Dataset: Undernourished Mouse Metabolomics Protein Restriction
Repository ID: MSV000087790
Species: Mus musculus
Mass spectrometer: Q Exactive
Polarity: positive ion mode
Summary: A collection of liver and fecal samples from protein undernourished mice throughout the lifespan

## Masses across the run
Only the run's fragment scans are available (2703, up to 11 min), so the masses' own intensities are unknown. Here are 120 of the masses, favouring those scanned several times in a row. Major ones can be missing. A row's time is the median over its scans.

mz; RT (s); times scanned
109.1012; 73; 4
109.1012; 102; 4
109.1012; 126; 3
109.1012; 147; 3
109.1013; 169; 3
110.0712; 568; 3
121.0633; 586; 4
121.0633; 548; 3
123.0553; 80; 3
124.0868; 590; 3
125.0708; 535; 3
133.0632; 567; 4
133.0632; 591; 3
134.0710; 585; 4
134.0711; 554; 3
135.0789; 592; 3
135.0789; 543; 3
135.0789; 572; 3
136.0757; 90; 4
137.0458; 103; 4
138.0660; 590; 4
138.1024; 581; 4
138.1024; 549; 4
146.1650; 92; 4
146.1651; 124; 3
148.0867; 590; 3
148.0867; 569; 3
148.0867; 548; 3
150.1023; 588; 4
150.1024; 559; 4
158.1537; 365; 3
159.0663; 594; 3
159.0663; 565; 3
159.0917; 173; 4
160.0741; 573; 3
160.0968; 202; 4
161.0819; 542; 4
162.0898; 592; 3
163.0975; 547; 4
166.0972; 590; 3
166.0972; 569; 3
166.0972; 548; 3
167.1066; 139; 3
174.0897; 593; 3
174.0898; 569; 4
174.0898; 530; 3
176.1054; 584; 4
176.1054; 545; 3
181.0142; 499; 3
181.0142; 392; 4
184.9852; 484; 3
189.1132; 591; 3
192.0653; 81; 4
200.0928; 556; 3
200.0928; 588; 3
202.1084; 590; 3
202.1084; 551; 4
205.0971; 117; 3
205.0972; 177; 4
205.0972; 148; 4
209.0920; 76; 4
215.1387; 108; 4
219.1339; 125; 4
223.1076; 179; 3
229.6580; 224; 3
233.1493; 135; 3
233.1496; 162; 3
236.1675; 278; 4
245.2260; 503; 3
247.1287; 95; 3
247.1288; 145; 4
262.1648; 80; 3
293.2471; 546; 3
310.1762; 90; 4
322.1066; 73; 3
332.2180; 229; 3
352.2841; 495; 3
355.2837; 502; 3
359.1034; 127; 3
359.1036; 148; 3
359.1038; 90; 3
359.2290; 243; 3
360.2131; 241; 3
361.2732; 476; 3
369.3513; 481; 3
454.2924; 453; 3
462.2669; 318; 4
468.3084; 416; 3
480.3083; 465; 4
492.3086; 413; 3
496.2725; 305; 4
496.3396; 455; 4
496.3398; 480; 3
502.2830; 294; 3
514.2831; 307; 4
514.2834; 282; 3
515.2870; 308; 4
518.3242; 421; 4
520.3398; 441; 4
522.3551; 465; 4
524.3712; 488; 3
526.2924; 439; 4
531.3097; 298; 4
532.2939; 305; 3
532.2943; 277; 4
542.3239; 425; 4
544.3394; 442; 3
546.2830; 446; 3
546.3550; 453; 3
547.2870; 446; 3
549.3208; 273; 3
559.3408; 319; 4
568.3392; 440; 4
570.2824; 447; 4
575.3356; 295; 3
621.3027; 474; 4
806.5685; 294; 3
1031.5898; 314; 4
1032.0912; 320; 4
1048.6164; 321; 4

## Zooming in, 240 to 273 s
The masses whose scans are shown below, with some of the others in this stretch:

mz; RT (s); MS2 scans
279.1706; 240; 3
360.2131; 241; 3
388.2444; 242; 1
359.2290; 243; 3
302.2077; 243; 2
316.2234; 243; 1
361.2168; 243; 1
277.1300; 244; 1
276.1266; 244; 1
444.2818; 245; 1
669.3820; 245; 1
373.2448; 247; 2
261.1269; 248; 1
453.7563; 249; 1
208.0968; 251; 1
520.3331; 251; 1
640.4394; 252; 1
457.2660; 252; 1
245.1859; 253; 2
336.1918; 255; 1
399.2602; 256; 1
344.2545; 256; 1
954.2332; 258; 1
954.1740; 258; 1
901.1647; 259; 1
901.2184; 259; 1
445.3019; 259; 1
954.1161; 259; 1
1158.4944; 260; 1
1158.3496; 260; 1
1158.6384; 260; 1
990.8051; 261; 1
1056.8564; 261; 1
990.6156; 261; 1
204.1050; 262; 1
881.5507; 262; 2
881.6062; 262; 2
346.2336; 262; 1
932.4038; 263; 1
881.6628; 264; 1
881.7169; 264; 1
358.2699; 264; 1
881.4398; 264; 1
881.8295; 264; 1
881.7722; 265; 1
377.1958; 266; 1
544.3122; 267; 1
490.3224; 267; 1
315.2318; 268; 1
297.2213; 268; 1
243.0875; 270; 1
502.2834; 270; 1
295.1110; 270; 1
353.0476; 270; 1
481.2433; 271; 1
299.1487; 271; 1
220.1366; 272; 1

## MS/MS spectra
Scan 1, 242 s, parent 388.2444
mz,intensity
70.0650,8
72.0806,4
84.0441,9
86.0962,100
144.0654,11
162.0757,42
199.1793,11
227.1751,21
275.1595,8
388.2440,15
Ion C18H34N3O6+, likely [M+H]+ of C18H33N3O6; structure open.
Assigned peaks:
70.0650 C4H8N+
84.0441 C4H6NO+
86.0962 C5H12N+
144.0654 C6H10NO3+
162.0757 C6H12NO4+
199.1793 C11H23N2O+
227.1751 C12H23N2O2+
275.1595 C12H23N2O5+
388.2440 C18H34N3O6+ precursor

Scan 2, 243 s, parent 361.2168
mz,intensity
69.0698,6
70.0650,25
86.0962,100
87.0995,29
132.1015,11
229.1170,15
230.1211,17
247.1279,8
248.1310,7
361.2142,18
By mass alone: 132.1015 C6H14NO2+, 86.0962 C5H12N+, 70.0650 C4H8N+, 69.0698 C5H9+. Commonly read as 86.0962 (leucine or isoleucine immonium), 70.0650 (proline immonium), though other structures fit. No formula scored well. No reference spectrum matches.

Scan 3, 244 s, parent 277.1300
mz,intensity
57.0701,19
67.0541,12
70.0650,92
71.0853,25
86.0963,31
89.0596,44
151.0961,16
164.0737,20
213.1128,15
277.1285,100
Tentative composition C12H22NO4S+. The selected precursor is its M+1 isotope peak.

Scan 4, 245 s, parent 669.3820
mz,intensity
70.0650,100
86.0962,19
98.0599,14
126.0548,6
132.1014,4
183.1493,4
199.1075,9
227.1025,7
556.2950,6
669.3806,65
By mass alone: 126.0548 C6H8NO2+, 98.0599 C5H8NO+, 86.0962 C5H12N+, 70.0650 C4H8N+. Commonly read as 86.0962 (leucine or isoleucine immonium), 70.0650 (proline immonium), though other structures fit. No formula scored well. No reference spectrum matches.

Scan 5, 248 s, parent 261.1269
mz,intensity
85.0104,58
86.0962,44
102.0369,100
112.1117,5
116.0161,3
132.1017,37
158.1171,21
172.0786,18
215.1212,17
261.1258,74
Ion C11H21N2O3S+, likely [M+H]+ of C11H20N2O3S; structure open. Class: Carboxylic acids and derivatives.
Assigned peaks:
85.0104 C4H5S+
86.0962 C5H12N+
102.0369 C4H8NS+
112.1117 C7H14N+
132.1017 C6H14NO2+
158.1171 C8H16NO2+
172.0786 C8H14NOS+ (loss of C3H7NO2)
215.1212 C10H19N2OS+ (loss of CH2O2)
261.1258 C11H21N2O3S+ precursor

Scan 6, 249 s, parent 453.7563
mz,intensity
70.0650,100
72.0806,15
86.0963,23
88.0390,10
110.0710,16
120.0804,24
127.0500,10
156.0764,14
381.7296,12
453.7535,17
By mass alone: 156.0764 C6H10N3O2+, 127.0500 C5H7N2O2+, 120.0804 C8H10N+, 110.0710 C5H8N3+, 88.0390 C3H6NO2+, 86.0963 C5H12N+, 72.0806 C4H10N+, 70.0650 C4H8N+. Commonly read as 120.0804 (phenylalanine immonium), 110.0710 (histidine immonium), 86.0963 (leucine or isoleucine immonium), though other structures fit. No formula scored well. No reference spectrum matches.

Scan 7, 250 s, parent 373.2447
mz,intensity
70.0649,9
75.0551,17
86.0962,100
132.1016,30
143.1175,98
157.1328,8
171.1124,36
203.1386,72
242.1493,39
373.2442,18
Ion C17H33N4O5+, likely [M+H]+ of C17H32N4O5; structure open.
Assigned peaks:
70.0649 C4H8N+
75.0551 C2H7N2O+
86.0962 C5H12N+
132.1016 C6H14NO2+
143.1175 C7H15N2O+
157.1328 C8H17N2O+
171.1124 C8H15N2O2+
203.1386 C9H19N2O3+
242.1493 C11H20N3O3+
373.2442 C17H33N4O5+ precursor

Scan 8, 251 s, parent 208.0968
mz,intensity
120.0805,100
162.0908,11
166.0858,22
C11H13NO3, seen as [M+H]+. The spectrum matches N-acetylphenylalanine, CC(=O)NC(Cc1ccccc1)C(=O)O (MSI level 2). Class: Organic acids and derivatives > Carboxylic acids and derivatives.
Assigned peaks:
120.0805 C8H10N+ phenylalanine immonium
162.0908 C10H12NO+ (loss of CH2O2)
166.0858 C9H12NO2+ (loss of C2H2O)

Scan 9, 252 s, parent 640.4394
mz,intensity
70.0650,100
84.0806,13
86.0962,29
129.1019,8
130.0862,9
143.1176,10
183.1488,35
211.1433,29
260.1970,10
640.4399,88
By mass alone: 143.1176 C7H15N2O+, 130.0862 C6H12NO2+, 129.1019 C6H13N2O+, 86.0962 C5H12N+, 84.0806 C5H10N+, 70.0650 C4H8N+. Commonly read as 86.0962 (leucine or isoleucine immonium), 70.0650 (proline immonium), though other structures fit. No formula scored well. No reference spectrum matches.

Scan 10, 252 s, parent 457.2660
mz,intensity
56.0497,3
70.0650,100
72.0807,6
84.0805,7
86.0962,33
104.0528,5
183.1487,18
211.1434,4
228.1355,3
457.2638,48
Ion formula C21H37N4O7+; adduct and structure open.
Assigned peaks:
70.0650 C4H8N+
72.0807 C4H10N+
84.0805 C5H10N+
86.0962 C5H12N+
183.1487 C10H19N2O+
211.1434 C11H19N2O2+
457.2638 C21H37N4O7+ precursor

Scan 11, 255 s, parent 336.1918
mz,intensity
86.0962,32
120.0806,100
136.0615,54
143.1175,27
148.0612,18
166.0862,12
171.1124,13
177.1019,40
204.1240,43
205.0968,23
Ion C17H26N3O4+, likely [M+H]+ of C17H25N3O4; structure open.
Assigned peaks:
86.0962 C5H12N+
120.0806 C8H10N+
143.1175 C7H15N2O+
166.0862 C9H12NO2+
171.1124 C8H15N2O2+
177.1019 C10H13N2O+
205.0968 C11H13N2O2+
Candidates for C17H25N3O4 [M+H]+, with the chance of each:
0.08 Gly-Leu-Phe, CC(C)CC(NC(=O)CN)C(=O)NC(Cc1ccccc1)C(=O)O
0.04 Gly-Phe-Leu, CC(C)CC(NC(=O)C(Cc1ccccc1)NC(=O)CN)C(=O)O
0.88 not listed

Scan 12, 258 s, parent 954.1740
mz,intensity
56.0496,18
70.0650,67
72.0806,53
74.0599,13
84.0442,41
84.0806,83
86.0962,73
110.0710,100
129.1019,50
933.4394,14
By mass alone: 129.1019 C6H13N2O+, 110.0710 C5H8N3+, 86.0962 C5H12N+, 84.0806 C5H10N+, 84.0442 C4H6NO+, 74.0599 C3H8NO+, 72.0806 C4H10N+, 70.0650 C4H8N+, 56.0496 C3H6N+. Commonly read as 110.0710 (histidine immonium), 86.0962 (leucine or isoleucine immonium), 84.0806 (lysine or pipecolate immonium), though other structures fit. No formula scored well. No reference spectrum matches.

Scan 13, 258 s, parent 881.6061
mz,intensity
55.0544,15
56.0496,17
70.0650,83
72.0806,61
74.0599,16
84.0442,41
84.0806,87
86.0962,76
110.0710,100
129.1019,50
Tentative composition C44H81N8O10+. This ion alone may not settle the call.
Assigned peaks:
55.0544 C4H7+
56.0496 C3H6N+
70.0650 C4H8N+
72.0806 C4H10N+
74.0599 C3H8NO+
84.0442 C4H6NO+
84.0806 C5H10N+
86.0962 C5H12N+
110.0710 C5H8N3+
129.1019 C6H13N2O+

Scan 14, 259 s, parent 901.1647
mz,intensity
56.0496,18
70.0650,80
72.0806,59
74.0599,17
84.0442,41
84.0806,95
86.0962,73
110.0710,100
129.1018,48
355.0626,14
By mass alone: 129.1018 C6H13N2O+, 110.0710 C5H8N3+, 86.0962 C5H12N+, 84.0806 C5H10N+, 84.0442 C4H6NO+, 74.0599 C3H8NO+, 72.0806 C4H10N+, 70.0650 C4H8N+, 56.0496 C3H6N+. Commonly read as 110.0710 (histidine immonium), 86.0962 (leucine or isoleucine immonium), 84.0806 (lysine or pipecolate immonium), though other structures fit. No formula scored well. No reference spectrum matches.

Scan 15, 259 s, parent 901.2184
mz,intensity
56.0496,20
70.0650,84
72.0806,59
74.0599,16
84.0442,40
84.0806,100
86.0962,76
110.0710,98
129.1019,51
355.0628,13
By mass alone: 129.1019 C6H13N2O+, 110.0710 C5H8N3+, 86.0962 C5H12N+, 84.0806 C5H10N+, 84.0442 C4H6NO+, 74.0599 C3H8NO+, 72.0806 C4H10N+, 70.0650 C4H8N+, 56.0496 C3H6N+. Commonly read as 110.0710 (histidine immonium), 86.0962 (leucine or isoleucine immonium), 84.0806 (lysine or pipecolate immonium), though other structures fit. No formula scored well. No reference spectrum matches.

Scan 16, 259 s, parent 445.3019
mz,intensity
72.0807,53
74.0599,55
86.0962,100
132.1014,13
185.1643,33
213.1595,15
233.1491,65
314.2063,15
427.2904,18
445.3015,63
Ion C21H41N4O6+, likely [M+H]+ of C21H40N4O6; structure open.
Assigned peaks:
72.0807 C4H10N+
74.0599 C3H8NO+
86.0962 C5H12N+
132.1014 C6H14NO2+
185.1643 C10H21N2O+
213.1595 C11H21N2O2+
233.1491 C10H21N2O4+
314.2063 C15H28N3O4+
427.2904 C21H39N4O5+ (loss of H2O)
445.3015 C21H41N4O6+ precursor

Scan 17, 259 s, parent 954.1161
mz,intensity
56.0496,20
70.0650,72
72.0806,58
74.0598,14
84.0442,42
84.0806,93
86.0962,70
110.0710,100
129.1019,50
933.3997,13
By mass alone: 129.1019 C6H13N2O+, 110.0710 C5H8N3+, 86.0962 C5H12N+, 84.0806 C5H10N+, 84.0442 C4H6NO+, 74.0598 C3H8NO+, 72.0806 C4H10N+, 70.0650 C4H8N+, 56.0496 C3H6N+. Commonly read as 110.0710 (histidine immonium), 86.0962 (leucine or isoleucine immonium), 84.0806 (lysine or pipecolate immonium), though other structures fit. No formula scored well. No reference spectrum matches.

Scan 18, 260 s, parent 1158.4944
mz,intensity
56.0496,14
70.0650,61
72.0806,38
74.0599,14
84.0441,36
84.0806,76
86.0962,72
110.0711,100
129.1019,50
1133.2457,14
By mass alone: 129.1019 C6H13N2O+, 110.0711 C5H8N3+, 86.0962 C5H12N+, 84.0806 C5H10N+, 84.0441 C4H6NO+, 74.0599 C3H8NO+, 72.0806 C4H10N+, 70.0650 C4H8N+, 56.0496 C3H6N+. Commonly read as 110.0711 (histidine immonium), 86.0962 (leucine or isoleucine immonium), 84.0806 (lysine or pipecolate immonium), though other structures fit. No formula scored well. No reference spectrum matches.

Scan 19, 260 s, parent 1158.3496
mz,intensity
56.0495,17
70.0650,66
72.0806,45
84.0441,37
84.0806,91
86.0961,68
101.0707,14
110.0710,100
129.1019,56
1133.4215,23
By mass alone: 129.1019 C6H13N2O+, 110.0710 C5H8N3+, 101.0707 C4H9N2O+, 86.0961 C5H12N+, 84.0806 C5H10N+, 84.0441 C4H6NO+, 72.0806 C4H10N+, 70.0650 C4H8N+, 56.0495 C3H6N+. Commonly read as 110.0710 (histidine immonium), 86.0961 (leucine or isoleucine immonium), 84.0806 (lysine or pipecolate immonium), though other structures fit. No formula scored well. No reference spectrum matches.

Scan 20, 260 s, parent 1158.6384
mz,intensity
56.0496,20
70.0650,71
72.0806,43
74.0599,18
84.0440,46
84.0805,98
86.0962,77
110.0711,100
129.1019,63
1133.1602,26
By mass alone: 129.1019 C6H13N2O+, 110.0711 C5H8N3+, 86.0962 C5H12N+, 84.0805 C5H10N+, 84.0440 C4H6NO+, 74.0599 C3H8NO+, 72.0806 C4H10N+, 70.0650 C4H8N+, 56.0496 C3H6N+. Commonly read as 110.0711 (histidine immonium), 86.0962 (leucine or isoleucine immonium), 84.0805 (lysine or pipecolate immonium), though other structures fit. No formula scored well. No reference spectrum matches.

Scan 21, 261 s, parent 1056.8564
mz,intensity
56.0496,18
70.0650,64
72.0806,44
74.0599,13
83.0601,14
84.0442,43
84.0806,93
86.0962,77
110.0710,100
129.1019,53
By mass alone: 129.1019 C6H13N2O+, 110.0710 C5H8N3+, 86.0962 C5H12N+, 84.0806 C5H10N+, 84.0442 C4H6NO+, 83.0601 C4H7N2+, 74.0599 C3H8NO+, 72.0806 C4H10N+, 70.0650 C4H8N+, 56.0496 C3H6N+. Commonly read as 110.0710 (histidine immonium), 86.0962 (leucine or isoleucine immonium), 84.0806 (lysine or pipecolate immonium), though other structures fit. No formula scored well. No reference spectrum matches.

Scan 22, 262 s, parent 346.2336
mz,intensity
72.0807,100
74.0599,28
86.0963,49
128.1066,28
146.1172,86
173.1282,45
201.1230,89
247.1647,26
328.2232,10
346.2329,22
Ion C16H32N3O5+, likely [M+H]+ of C16H31N3O5; structure open.
Assigned peaks:
72.0807 C4H10N+
74.0599 C3H8NO+
86.0963 C5H12N+
128.1066 C7H14NO+
146.1172 C7H16NO2+
173.1282 C8H17N2O2+
201.1230 C9H17N2O3+
247.1647 C11H23N2O4+ (loss of C5H9NO)
328.2232 C16H30N3O4+ (loss of H2O)
346.2329 C16H32N3O5+ precursor

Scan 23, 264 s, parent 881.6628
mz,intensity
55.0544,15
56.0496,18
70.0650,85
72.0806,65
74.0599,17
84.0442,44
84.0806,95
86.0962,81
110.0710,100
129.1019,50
By mass alone: 129.1019 C6H13N2O+, 110.0710 C5H8N3+, 86.0962 C5H12N+, 84.0806 C5H10N+, 84.0442 C4H6NO+, 74.0599 C3H8NO+, 72.0806 C4H10N+, 70.0650 C4H8N+, 56.0496 C3H6N+, 55.0544 C4H7+. Commonly read as 110.0710 (histidine immonium), 86.0962 (leucine or isoleucine immonium), 84.0806 (lysine or pipecolate immonium), though other structures fit. No formula scored well. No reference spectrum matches.

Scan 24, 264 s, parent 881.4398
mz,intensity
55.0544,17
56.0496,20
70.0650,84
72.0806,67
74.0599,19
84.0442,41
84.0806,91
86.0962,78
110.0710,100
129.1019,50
By mass alone: 129.1019 C6H13N2O+, 110.0710 C5H8N3+, 86.0962 C5H12N+, 84.0806 C5H10N+, 84.0442 C4H6NO+, 74.0599 C3H8NO+, 72.0806 C4H10N+, 70.0650 C4H8N+, 56.0496 C3H6N+, 55.0544 C4H7+. Commonly read as 110.0710 (histidine immonium), 86.0962 (leucine or isoleucine immonium), 84.0806 (lysine or pipecolate immonium), though other structures fit. No formula scored well. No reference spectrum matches.

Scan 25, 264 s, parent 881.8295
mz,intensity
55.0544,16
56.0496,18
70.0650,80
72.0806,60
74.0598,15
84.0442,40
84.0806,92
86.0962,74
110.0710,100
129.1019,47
By mass alone: 129.1019 C6H13N2O+, 110.0710 C5H8N3+, 86.0962 C5H12N+, 84.0806 C5H10N+, 84.0442 C4H6NO+, 74.0598 C3H8NO+, 72.0806 C4H10N+, 70.0650 C4H8N+, 56.0496 C3H6N+, 55.0544 C4H7+. Commonly read as 110.0710 (histidine immonium), 86.0962 (leucine or isoleucine immonium), 84.0806 (lysine or pipecolate immonium), though other structures fit. No formula scored well. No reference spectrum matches.

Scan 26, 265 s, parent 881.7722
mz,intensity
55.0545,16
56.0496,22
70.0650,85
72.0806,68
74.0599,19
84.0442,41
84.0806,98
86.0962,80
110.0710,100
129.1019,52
By mass alone: 129.1019 C6H13N2O+, 110.0710 C5H8N3+, 86.0962 C5H12N+, 84.0806 C5H10N+, 84.0442 C4H6NO+, 74.0599 C3H8NO+, 72.0806 C4H10N+, 70.0650 C4H8N+, 56.0496 C3H6N+, 55.0545 C4H7+. Commonly read as 110.0710 (histidine immonium), 86.0962 (leucine or isoleucine immonium), 84.0806 (lysine or pipecolate immonium), though other structures fit. No formula scored well. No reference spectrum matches.

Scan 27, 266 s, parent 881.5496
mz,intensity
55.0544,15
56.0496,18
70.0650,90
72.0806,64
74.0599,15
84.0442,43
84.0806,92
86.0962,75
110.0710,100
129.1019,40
By mass alone: 129.1019 C6H13N2O+, 110.0710 C5H8N3+, 86.0962 C5H12N+, 84.0806 C5H10N+, 84.0442 C4H6NO+, 74.0599 C3H8NO+, 72.0806 C4H10N+, 70.0650 C4H8N+, 56.0496 C3H6N+, 55.0544 C4H7+. Commonly read as 110.0710 (histidine immonium), 86.0962 (leucine or isoleucine immonium), 84.0806 (lysine or pipecolate immonium), though other structures fit. No formula scored well. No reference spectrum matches.

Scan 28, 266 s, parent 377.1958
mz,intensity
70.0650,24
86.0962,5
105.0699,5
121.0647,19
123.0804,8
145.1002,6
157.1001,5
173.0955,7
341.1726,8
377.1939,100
By mass alone: 123.0804 C8H11O+, 121.0647 C8H9O+, 105.0699 C8H9+, 86.0962 C5H12N+, 70.0650 C4H8N+. Commonly read as 86.0962 (leucine or isoleucine immonium), 70.0650 (proline immonium), though other structures fit. No formula scored well. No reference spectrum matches.

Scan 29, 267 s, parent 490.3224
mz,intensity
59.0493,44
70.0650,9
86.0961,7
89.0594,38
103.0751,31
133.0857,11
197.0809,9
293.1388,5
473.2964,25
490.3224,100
Ion formula C21H48NO11+; adduct and structure open.
Assigned peaks:
59.0493 C3H7O+
89.0594 C4H9O2+
103.0751 C5H11O2+
133.0857 C6H13O3+
197.0809 C10H13O4+
490.3224 C21H48NO11+ precursor

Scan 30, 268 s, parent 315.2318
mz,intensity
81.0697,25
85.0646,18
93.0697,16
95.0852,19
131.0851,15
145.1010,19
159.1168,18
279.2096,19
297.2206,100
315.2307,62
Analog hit: pregnenolone | CC(=O)C1CCC2C3CC=C4CC(O)CCC4(C)C3CCC12C | [M+H]+ | delta -2.0157 | -H2. (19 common, 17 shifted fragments) Likely C21H30O2, observed as [M+H]+. Most simply two fewer hydrogens (one more ring or double bond), position undetermined. The scaffold is a hypothesis.
Assigned peaks:
81.0697 C6H9+
85.0646 C5H9O+
93.0697 C7H9+
95.0852 C7H11+
131.0851 C10H11+
145.1010 C11H13+
159.1168 C12H15+
279.2096 C21H27+ (loss of 2 H2O)
297.2206 C21H29O+ (loss of H2O)
315.2307 C21H31O2+ precursor

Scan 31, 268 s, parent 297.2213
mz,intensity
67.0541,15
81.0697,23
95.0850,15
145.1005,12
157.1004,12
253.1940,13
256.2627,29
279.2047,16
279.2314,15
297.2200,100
Comes out with scan 30, and together they fit one molecule, C21H30O2, as [M+H]+ there and [M+H-H2O]+ here. That would make the ion C21H29O+.
Assigned peaks:
67.0541 C5H7+
81.0697 C6H9+
95.0850 C7H11+
145.1005 C11H13+
157.1004 C12H13+
253.1940 C19H25+ (loss of C2H4O)
297.2200 C21H29O+ precursor

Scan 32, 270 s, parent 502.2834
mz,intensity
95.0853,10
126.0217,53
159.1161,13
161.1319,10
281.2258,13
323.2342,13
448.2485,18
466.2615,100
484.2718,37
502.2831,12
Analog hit: Taurodeoxycholic acid | CC(CCC(=O)NCCS(=O)(=O)O)C1CCC2C3CCC4CC(O)CCC4(C)C3CC(O)C12C | [M+H]+ | delta +1.9793 | +O -CH2. 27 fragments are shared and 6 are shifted. So [M+H]+ of C25H43NO7S. The formula is firmer than the structure.
Assigned peaks:
95.0853 C7H11+
126.0217 C2H8NO3S+
159.1161 C12H15+
161.1319 C12H17+
466.2615 C25H40NO5S+ (loss of 2 H2O)
484.2718 C25H42NO6S+ (loss of H2O)
502.2831 C25H44NO7S+ precursor

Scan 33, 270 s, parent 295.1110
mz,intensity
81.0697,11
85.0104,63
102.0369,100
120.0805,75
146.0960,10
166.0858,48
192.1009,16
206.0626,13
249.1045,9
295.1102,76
Ion C14H19N2O3S+, likely [M+H]+ of C14H18N2O3S; structure open. Class: Carboxylic acids and derivatives.
Assigned peaks:
81.0697 C6H9+
85.0104 C4H5S+
102.0369 C4H8NS+
120.0805 C8H10N+
146.0960 C10H12N+
166.0858 C9H12NO2+
192.1009 C11H14NO2+
206.0626 C11H12NOS+ (loss of C3H7NO2)
249.1045 C13H17N2OS+ (loss of CH2O2)
295.1102 C14H19N2O3S+ precursor
Candidates for C14H18N2O3S [M+H]+, with the chance of each:
0.20 CC1NC(C(=O)NC(Cc2ccccc2)C(=O)O)CS1
0.80 not listed

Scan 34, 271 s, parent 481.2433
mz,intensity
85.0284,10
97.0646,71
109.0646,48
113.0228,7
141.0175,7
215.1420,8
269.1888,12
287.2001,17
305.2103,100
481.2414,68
Ion C25H37O9+, likely [M+H]+ of C25H36O9; structure open. Class: Steroids and steroid derivatives.
Assigned peaks:
85.0284 C4H5O2+
97.0646 C6H9O+
109.0646 C7H9O+
113.0228 C5H5O3+
141.0175 C6H5O4+
215.1420 C15H19O+
269.1888 C19H25O+
287.2001 C19H27O2+
305.2103 C19H29O3+
481.2414 C25H37O9+ precursor
Candidates for C25H36O9 [M+H]+, with the chance of each:
0.05 CC12CCC(=O)C=C1CCC1C2CCC2(C)C1CC(O)C2OC1OC(C(=O)O)C(O)C(O)C1O (in silico)
0.05 CC12CCC(=O)C=C1CCC1C2CCC2(C)C(O)C(OC3OC(C(=O)O)C(O)C(O)C3O)CC12 (in silico)
0.90 not listed

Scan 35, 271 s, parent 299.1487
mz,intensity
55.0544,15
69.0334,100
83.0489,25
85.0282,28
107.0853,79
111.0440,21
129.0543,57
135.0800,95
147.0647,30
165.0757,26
Ion C15H23O6+, likely [M+H]+ of C15H22O6; structure open.
Assigned peaks:
55.0544 C4H7+
69.0334 C4H5O+
83.0489 C5H7O+
85.0282 C4H5O2+
107.0853 C8H11+
111.0440 C6H7O2+
129.0543 C6H9O3+
135.0800 C9H11O+
147.0647 C6H11O4+
165.0757 C6H13O5+
Candidates for C15H22O6 [M+H]+, with the chance of each:
0.14 Cc1ccc(C2OCC(O)C(C(O)C(O)CO)O2)cc1C
0.11 Cc1ccc(C2OC(CO)C(O)C(C(O)CO)O2)cc1C
0.05 Cc1ccc(C2OCC(O)C(C(O)C(O)CO)O2)c(C)c1
0.70 not listed

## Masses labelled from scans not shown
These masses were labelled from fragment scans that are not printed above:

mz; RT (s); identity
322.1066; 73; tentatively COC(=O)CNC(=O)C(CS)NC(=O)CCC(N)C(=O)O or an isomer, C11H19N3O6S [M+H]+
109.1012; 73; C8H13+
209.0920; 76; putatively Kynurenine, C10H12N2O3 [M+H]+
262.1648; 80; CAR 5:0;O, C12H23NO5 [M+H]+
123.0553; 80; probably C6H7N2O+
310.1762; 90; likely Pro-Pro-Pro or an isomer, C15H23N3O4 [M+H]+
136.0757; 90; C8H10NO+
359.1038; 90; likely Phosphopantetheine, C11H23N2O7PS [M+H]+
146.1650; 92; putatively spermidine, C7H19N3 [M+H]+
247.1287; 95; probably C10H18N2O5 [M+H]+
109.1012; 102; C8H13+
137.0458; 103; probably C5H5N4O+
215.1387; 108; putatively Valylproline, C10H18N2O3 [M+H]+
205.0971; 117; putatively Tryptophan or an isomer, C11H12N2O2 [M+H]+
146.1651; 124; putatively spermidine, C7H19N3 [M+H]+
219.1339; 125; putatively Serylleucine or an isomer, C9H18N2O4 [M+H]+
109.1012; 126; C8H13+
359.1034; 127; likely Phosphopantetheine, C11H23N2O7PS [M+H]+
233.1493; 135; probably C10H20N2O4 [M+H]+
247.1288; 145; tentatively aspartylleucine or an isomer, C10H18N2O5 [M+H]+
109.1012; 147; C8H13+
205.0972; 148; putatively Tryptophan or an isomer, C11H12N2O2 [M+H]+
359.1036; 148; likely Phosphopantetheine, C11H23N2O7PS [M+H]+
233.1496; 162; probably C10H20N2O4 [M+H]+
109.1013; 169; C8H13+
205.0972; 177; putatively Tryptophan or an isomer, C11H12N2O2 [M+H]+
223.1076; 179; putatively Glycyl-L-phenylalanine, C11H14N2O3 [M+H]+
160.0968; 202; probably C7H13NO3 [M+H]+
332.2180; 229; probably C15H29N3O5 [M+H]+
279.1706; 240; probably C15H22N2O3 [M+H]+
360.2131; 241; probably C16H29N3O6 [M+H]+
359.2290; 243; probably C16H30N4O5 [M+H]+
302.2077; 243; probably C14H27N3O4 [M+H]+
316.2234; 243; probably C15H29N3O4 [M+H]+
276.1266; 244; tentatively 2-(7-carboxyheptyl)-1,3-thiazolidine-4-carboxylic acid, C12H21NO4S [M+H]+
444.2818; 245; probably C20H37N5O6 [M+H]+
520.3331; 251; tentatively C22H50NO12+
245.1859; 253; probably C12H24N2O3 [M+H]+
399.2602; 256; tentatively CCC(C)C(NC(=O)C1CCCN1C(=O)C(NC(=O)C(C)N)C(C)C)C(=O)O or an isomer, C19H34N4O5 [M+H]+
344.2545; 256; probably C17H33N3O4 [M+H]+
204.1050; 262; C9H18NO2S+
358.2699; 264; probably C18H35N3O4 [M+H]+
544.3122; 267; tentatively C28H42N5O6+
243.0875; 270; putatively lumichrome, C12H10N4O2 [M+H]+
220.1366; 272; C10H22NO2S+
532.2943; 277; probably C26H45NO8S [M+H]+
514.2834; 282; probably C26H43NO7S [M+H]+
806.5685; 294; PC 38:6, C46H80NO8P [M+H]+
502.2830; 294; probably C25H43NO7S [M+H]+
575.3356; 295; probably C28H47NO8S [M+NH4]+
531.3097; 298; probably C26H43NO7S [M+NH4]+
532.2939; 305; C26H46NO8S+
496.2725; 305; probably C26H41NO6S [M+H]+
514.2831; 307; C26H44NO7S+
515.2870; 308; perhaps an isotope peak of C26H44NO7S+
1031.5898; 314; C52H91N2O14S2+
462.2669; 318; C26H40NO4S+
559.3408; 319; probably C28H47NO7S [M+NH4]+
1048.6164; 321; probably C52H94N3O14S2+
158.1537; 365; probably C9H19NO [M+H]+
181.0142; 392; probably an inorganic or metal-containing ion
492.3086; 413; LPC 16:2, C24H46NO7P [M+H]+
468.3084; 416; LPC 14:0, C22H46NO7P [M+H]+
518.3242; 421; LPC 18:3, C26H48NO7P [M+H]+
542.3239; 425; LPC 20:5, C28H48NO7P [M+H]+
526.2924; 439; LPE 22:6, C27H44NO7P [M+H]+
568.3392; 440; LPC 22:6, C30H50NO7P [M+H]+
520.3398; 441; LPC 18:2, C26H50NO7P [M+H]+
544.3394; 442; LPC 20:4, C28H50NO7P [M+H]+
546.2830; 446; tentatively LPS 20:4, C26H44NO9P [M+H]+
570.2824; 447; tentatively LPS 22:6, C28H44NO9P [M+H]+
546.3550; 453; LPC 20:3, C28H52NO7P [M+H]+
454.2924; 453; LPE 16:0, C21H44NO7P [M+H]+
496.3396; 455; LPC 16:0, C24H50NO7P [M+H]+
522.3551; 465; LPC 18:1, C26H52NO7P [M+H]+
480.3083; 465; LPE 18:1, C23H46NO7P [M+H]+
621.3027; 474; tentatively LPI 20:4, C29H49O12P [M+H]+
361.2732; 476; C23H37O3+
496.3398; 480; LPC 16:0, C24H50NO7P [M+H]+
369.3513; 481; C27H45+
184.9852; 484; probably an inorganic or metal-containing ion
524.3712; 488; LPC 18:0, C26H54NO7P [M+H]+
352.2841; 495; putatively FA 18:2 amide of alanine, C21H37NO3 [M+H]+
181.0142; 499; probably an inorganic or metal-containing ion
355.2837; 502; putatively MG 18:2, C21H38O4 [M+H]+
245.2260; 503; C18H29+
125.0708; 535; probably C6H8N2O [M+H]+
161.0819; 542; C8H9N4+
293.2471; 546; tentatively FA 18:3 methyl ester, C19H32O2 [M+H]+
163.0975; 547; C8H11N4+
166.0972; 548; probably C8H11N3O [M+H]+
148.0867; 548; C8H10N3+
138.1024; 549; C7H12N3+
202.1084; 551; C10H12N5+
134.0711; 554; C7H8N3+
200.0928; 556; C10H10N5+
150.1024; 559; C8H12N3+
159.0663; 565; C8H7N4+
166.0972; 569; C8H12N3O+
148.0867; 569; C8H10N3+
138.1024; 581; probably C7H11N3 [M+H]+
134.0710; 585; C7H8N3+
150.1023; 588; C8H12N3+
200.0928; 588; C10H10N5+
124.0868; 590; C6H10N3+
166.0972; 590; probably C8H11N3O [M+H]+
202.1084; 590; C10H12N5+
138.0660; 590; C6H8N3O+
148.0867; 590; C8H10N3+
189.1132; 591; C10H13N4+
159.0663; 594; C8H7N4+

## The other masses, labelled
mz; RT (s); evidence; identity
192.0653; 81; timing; probably [M+H-NH3]+ of the molecule that gives 209.0920 (putatively Kynurenine)
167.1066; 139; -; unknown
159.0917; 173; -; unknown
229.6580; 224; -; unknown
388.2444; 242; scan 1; probably C18H33N3O6 [M+H]+
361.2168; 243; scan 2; unknown
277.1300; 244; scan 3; perhaps an isotope peak of C12H22NO4S+
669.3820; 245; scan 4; unknown
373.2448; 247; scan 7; probably C17H32N4O5 [M+H]+
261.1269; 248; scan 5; probably C11H20N2O3S [M+H]+
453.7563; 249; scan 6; unknown
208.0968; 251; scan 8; putatively N-acetylphenylalanine, C11H13NO3 [M+H]+
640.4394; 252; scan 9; unknown
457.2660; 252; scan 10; C21H37N4O7+
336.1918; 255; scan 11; probably C17H25N3O4 [M+H]+
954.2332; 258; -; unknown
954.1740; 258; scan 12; unknown
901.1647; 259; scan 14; unknown
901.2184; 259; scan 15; unknown
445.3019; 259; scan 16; probably C21H40N4O6 [M+H]+
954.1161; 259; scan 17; unknown
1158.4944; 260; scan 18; unknown
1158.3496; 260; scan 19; unknown
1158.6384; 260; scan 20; unknown
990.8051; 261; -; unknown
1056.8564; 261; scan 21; unknown
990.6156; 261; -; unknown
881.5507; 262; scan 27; unknown
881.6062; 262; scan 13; tentatively C44H81N8O10+
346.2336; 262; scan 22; probably C16H31N3O5 [M+H]+
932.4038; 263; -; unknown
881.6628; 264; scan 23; unknown
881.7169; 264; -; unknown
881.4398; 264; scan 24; unknown
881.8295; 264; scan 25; unknown
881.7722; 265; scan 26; unknown
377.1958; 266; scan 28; unknown
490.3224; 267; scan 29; C21H48NO11+
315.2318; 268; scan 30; probably C21H30O2 [M+H]+
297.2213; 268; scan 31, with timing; probably [M+H-H2O]+ of the molecule that gives 315.2318 (C21H30O2)
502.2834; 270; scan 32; probably C25H43NO7S [M+H]+
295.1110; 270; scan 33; probably C14H18N2O3S [M+H]+
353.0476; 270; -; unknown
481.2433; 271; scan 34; probably C25H36O9 [M+H]+
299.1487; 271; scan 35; probably C15H22O6 [M+H]+
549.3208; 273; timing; probably [M+NH4]+ of the molecule that gives 532.2943 (C26H45NO8S)
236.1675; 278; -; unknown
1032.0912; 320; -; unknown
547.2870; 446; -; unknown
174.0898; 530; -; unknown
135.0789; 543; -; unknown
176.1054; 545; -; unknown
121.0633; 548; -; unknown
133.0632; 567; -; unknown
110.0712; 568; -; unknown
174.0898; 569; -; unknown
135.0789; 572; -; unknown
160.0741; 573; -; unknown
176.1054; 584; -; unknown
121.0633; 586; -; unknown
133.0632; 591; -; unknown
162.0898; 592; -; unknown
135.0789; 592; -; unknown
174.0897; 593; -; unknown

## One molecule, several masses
- At 76 s, 2 masses probably come from one molecule, putatively Kynurenine (C10H12N2O3): 209.0920 [M+H]+ and 192.0653 [M+H-NH3]+.
- At 268 s, 2 masses probably come from one molecule, C21H30O2: 315.2318 [M+H]+ and 297.2213 [M+H-H2O]+.
- At 277 s, 2 masses probably come from one molecule, C26H45NO8S: 532.2943 [M+H]+ and 549.3208 [M+NH4]+.